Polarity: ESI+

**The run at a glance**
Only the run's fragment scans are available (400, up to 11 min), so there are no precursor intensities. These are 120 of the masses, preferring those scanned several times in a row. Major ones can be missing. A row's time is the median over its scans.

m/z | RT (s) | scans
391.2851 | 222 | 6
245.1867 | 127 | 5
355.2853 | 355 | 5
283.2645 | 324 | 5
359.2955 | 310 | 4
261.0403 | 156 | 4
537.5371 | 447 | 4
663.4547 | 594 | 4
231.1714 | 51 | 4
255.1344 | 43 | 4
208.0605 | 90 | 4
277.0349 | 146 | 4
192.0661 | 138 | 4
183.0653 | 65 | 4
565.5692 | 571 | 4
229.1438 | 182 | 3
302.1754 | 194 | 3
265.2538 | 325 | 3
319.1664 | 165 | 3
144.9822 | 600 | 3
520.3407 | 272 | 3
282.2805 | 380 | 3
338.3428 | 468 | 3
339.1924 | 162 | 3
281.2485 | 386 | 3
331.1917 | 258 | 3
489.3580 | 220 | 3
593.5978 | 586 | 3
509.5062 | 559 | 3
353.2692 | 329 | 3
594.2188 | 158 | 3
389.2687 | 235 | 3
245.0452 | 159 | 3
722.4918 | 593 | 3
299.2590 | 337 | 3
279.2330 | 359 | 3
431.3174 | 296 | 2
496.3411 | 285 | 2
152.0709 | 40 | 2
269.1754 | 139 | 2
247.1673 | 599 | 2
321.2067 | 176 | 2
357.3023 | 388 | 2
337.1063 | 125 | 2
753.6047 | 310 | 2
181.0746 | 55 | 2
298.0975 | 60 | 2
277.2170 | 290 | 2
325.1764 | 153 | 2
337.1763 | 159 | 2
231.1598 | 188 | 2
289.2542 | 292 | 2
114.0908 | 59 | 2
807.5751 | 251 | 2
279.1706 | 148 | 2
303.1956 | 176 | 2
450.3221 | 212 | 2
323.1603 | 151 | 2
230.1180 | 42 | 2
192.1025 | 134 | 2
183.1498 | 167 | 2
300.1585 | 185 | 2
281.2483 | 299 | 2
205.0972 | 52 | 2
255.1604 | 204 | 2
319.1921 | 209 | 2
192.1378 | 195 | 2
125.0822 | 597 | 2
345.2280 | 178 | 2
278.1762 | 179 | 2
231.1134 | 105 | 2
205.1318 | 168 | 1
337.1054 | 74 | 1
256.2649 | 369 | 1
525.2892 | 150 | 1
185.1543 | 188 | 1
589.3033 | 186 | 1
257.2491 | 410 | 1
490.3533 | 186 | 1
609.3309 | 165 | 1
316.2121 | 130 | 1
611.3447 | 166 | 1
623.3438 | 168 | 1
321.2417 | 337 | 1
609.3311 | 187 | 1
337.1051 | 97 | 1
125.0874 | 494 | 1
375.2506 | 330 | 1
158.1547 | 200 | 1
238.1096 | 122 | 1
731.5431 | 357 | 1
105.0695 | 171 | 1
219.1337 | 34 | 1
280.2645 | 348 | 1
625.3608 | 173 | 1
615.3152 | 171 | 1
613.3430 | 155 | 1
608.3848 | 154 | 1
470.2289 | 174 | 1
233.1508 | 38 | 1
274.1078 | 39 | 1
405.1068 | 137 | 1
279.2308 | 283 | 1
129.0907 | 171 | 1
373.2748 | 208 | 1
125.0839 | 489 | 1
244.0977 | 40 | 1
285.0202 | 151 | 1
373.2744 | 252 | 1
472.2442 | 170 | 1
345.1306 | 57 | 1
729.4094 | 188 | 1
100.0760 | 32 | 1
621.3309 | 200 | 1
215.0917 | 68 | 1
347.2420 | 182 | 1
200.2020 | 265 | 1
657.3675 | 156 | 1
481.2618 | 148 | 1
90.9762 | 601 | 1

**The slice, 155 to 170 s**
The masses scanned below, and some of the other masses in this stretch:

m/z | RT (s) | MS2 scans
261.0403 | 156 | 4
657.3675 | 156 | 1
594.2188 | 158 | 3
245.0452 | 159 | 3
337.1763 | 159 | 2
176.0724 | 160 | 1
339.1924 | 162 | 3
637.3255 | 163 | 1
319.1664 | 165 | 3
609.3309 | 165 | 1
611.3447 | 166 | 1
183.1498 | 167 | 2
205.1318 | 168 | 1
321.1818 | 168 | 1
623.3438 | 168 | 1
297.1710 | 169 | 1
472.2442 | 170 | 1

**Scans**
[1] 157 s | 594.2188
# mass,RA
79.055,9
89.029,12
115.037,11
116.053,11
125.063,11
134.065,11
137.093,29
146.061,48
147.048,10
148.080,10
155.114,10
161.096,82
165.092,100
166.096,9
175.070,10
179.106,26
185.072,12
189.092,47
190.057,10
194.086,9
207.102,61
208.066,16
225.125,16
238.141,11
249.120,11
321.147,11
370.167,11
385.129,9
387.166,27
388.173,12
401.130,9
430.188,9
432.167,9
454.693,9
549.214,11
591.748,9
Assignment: [M+H]+ of C28H35NO13; probably CC(=CC=CCC(C)C(O)CC(=O)O)C(=O)OCC1OC(OC2(C(=O)O)CC(=O)Nc3ccccc32)C(O)C(O)C1O or a near isomer. Confidence 0.70.
Peaks:
79.055 C6H7+
146.061 C9H8NO+
161.096 C11H13O+
165.092 C10H13O2+
179.106 C11H15O2+
189.092 C12H13O2+
207.102 C12H15O3+
321.147 C21H21O3+
370.167 C21H24NO5+
385.129 C21H21O7+
387.166 C18H27O9+
401.130 C14H25O13+ (C14H11N lost)
430.188 C23H28NO7+ (C5H8O6 lost)
432.167 C22H26NO8+ (C6H10O5 lost)

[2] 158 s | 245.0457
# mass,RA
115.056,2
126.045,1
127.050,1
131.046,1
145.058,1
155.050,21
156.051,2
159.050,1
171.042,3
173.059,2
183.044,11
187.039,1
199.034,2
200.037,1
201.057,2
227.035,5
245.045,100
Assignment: [M+H]+ of C13H8O5; probably Urolithin C, O=c1oc2cc(O)ccc2c2cc(O)c(O)cc12 or a near isomer. Confidence 0.80.
Structure candidates for C13H8O5 [M+H]+, most likely first:
Urolithin C, O=c1oc2cc(O)ccc2c2cc(O)c(O)cc12 (0.38)
4,9,10-trihydroxybenzo[c]chromen-6-one, O=c1oc2c(O)cccc2c2c(O)c(O)ccc12 (0.05)
something else (0.57)
Peaks:
155.050 C11H7O+ (C2H2O4 lost)
173.059 C11H9O2+ (C2O3 lost)
183.044 C12H7O2+ (CH2O3 lost)
187.039 C11H7O3+ (C2H2O2 lost)
227.035 C13H7O4+ (H2O lost)
245.045 precursor

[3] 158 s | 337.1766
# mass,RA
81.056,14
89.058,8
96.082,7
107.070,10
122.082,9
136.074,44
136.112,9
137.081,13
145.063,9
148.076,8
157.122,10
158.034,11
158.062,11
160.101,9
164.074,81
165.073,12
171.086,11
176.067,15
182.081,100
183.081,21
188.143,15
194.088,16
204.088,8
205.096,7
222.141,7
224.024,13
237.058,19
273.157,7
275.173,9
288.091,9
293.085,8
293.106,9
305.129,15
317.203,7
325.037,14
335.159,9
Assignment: Likely formula C17H24N2O5 ([M+H]+, ion C17H25N2O5+). This scan alone may not settle the call. Confidence 0.76.
Peaks:
96.082 C6H10N+
107.070 C4H11O3+
122.082 C4H12NO3+
136.112 C9H14N+
137.081 C5H13O4+
148.076 C9H10NO+ (C8H15NO4 lost)
157.122 C9H17O2+ (C8H8N2O3 lost)
182.081 C9H12NO3+ (C8H13NO2 lost)
183.081 C13H11O+
188.143 C13H18N+ (C4H7NO5 lost)
204.088 C8H14NO5+ (C9H11N lost)
205.096 C11H13N2O2+ (C6H12O3 lost)

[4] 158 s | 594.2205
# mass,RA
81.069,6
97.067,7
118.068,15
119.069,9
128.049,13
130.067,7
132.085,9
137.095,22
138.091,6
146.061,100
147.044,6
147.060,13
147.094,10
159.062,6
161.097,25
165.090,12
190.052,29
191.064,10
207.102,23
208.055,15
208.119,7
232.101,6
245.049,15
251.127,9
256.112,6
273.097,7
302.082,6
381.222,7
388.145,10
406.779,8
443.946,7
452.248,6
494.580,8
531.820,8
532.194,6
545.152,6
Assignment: Best ion formula, uncertain: C28H36NO13+. This scan alone may not settle the call.

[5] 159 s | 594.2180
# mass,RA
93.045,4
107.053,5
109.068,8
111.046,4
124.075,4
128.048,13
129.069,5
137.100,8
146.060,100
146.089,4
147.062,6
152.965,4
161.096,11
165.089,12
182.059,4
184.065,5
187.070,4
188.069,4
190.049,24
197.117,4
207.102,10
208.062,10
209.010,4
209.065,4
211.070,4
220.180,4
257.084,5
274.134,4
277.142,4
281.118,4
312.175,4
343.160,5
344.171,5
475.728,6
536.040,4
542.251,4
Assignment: Best ion formula, uncertain: C28H36NO13+. Confidence 0.53.
Structure candidates for C28H35NO13 [M+H]+, most likely first:
CC(=CC=CCC(C)C(O)CC(=O)O)C(=O)OCC1OC(OC2(C(=O)O)CC(=O)Nc3ccccc32)C(O)C(O)C1O (0.22)
something else (0.78)
Peaks:
128.048 C9H6N+
129.069 C10H9+
146.060 C9H8NO+
161.096 C11H13O+
190.049 C10H8NO3+
207.102 C12H15O3+
281.118 C18H17O3+
312.175 C23H22N+
343.160 C13H27O10+
344.171 C16H26NO7+

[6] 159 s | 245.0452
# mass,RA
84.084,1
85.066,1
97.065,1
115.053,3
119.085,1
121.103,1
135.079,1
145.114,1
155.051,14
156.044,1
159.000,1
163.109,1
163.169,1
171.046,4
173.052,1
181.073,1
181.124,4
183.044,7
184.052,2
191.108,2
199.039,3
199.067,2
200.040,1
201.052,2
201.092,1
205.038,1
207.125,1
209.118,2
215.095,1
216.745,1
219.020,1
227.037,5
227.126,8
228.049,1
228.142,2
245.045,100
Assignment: Composition C13H9O5+; not identified further.

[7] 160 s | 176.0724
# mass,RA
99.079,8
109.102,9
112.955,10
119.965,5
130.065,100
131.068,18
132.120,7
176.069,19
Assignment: Low-mass fragments fit 130.065 C9H8N+.

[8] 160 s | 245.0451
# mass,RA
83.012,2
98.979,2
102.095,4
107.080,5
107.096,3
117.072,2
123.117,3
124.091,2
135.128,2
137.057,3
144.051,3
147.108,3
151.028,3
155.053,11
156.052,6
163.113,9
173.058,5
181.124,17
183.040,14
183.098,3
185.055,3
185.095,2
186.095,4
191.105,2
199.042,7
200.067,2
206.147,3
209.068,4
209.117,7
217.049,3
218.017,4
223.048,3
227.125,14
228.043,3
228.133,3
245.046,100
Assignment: Best ion formula, uncertain: C13H9O5+. This scan alone may not settle the call.

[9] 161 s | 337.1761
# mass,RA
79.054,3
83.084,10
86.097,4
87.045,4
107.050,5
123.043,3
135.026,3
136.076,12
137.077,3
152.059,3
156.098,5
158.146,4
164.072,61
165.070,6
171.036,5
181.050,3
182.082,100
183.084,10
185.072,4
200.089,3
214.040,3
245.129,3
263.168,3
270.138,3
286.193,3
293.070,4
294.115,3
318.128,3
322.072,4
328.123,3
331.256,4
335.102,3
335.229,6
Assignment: Likely formula C17H24N2O5 ([M+H]+, ion C17H25N2O5+). This scan alone may not settle the call. Confidence 0.71.
Peaks:
107.050 C7H7O+
136.076 C8H10NO+
165.070 C13H9+
182.082 C9H12NO3+ (C8H13NO2 lost)

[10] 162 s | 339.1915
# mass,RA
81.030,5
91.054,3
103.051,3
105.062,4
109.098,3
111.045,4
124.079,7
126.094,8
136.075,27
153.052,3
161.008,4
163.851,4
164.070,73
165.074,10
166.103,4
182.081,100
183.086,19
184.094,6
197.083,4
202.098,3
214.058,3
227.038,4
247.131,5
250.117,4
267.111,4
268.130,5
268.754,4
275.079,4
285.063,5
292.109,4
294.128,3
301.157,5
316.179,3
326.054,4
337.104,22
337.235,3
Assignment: Best ion formula, uncertain: C17H27N2O5+. This scan alone may not settle the call. Confidence 0.73.
Peaks:
136.075 C8H10NO+
164.070 C9H10NO2+ (C8H17NO3 lost)
182.081 C9H12NO3+ (C8H15NO2 lost)
247.131 C15H19O3+ (C2H8N2O2 lost)

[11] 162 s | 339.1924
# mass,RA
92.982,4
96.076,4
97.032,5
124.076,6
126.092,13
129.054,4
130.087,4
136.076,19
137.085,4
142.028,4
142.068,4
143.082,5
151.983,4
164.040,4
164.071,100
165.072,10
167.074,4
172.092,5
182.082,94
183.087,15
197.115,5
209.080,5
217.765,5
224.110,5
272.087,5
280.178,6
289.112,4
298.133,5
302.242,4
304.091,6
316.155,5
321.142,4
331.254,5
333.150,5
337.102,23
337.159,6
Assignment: Best ion formula, uncertain: C17H27N2O5+. This scan alone may not settle the call.

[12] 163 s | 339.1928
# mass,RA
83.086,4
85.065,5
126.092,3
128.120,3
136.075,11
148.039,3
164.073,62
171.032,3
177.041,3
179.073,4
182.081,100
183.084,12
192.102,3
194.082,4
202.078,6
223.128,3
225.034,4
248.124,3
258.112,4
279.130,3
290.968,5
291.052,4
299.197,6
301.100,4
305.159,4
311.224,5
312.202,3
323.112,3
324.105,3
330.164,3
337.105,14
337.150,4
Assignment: Best ion formula, uncertain: C17H27N2O5+. This scan alone may not settle the call. Confidence 0.73.
Peaks:
85.065 C5H9O+
136.075 C8H10NO+
182.081 C9H12NO3+ (C8H15NO2 lost)
194.082 C10H12NO3+ (C7H15NO2 lost)
258.112 C15H16NO3+

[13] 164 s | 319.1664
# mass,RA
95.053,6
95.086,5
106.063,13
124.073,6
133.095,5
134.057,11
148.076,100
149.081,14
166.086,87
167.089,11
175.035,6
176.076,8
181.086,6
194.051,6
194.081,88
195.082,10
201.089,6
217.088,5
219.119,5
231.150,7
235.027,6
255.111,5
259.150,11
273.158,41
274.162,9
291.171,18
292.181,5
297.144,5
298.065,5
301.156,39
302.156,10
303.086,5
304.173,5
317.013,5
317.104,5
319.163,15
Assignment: Likely formula C17H22N2O4 ([M+H]+, ion C17H23N2O4+). Confidence 0.90.
Peaks:
95.086 C7H11+
148.076 C9H10NO+ (C8H13NO3 lost)
166.086 C9H12NO2+ (C8H11NO2 lost)
181.086 C10H13O3+ (C7H10N2O lost)
194.081 C10H12NO3+ (C7H11NO lost)
231.150 C14H19N2O+ (C3H4O3 lost)
255.111 C15H15N2O2+
273.158 C16H21N2O2+ (CH2O2 lost)
291.171 C16H23N2O3+ (CO lost)
301.156 C17H21N2O3+ (H2O lost)
319.163 precursor

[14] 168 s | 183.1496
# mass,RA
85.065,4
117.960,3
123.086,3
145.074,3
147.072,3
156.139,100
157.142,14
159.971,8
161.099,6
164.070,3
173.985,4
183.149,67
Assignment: Likely formula C10H18N2O ([M+H]+, ion C10H19N2O+). This scan alone may not settle the call. Confidence 0.91.
Peaks:
156.139 C9H18NO+ (HCN lost)
183.149 precursor

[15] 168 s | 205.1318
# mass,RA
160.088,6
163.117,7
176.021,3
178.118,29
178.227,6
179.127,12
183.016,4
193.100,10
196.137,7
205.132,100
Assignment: Appears at about the same time as scan 14, and together they fit one molecule, C10H18N2O, as [M+H]+ there and [M+Na]+ here. That would make the ion C10H18N2NaO+.

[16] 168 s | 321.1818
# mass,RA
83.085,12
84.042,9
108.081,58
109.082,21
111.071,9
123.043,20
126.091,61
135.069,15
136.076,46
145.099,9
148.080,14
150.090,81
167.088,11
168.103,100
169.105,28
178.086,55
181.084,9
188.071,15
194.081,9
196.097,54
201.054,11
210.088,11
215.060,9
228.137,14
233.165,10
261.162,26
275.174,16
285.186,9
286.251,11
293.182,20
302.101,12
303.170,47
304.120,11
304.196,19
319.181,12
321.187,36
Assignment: Likely formula C17H24N2O4 ([M+H]+, ion C17H25N2O4+). Confidence 0.87.
Peaks:
83.085 C6H11+
108.081 C7H10N+
123.043 C7H7O2+ (C10H18N2O2 lost)
126.091 C7H12NO+ (C10H13NO3 lost)
136.076 C8H10NO+ (C9H15NO3 lost)
168.103 C9H14NO2+ (C8H11NO2 lost)
178.086 C10H12NO2+ (C7H13NO2 lost)
188.071 C11H10NO2+ (C6H15NO2 lost)
194.081 C10H12NO3+ (C7H13NO lost)
196.097 C10H14NO3+ (C7H11NO lost)
210.088 C11H14O4+•
228.137 C15H18NO+ (C2H7NO3 lost)
233.165 C14H21N2O+ (C3H4O3 lost)
275.174 C16H23N2O2+ (CH2O2 lost)
303.170 C17H23N2O3+ (H2O lost)

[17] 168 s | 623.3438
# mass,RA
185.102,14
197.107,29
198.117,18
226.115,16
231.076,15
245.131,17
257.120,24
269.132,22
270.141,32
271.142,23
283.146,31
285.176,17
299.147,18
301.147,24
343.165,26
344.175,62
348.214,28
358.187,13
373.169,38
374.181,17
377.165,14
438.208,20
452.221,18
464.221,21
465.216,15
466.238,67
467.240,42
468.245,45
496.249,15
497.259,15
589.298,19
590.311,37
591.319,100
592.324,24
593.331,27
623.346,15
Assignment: Losses from the precursor: CH2O to 593.331, CH4O to 591.319.

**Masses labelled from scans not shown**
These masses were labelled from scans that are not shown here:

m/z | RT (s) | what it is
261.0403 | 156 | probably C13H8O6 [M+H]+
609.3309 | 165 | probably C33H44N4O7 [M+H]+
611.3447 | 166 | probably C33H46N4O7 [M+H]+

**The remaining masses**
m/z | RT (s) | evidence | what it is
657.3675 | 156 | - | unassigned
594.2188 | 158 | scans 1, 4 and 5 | likely CC(=CC=CCC(C)C(O)CC(=O)O)C(=O)OCC1OC(OC2(C(=O)O)CC(=O)Nc3ccccc32)C(O)C(O)C1O or an isomer, C28H35NO13 [M+H]+
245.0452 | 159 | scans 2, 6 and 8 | likely Urolithin C or an isomer, C13H8O5 [M+H]+
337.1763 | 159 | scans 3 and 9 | probably C17H24N2O5 [M+H]+
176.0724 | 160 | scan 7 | unassigned
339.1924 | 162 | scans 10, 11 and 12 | tentatively C17H27N2O5+
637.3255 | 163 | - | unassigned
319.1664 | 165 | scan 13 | probably C17H22N2O4 [M+H]+
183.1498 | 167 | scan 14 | probably C10H18N2O [M+H]+
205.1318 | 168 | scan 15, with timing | probably [M+Na]+ of the molecule that gives 183.1498 (C10H18N2O)
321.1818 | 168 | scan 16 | probably C17H24N2O4 [M+H]+
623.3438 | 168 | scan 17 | unassigned
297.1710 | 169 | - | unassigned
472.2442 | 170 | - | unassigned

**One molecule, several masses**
- At 167 s, 2 masses probably come from one molecule, C10H18N2O: 183.1498 [M+H]+ and 205.1318 [M+Na]+.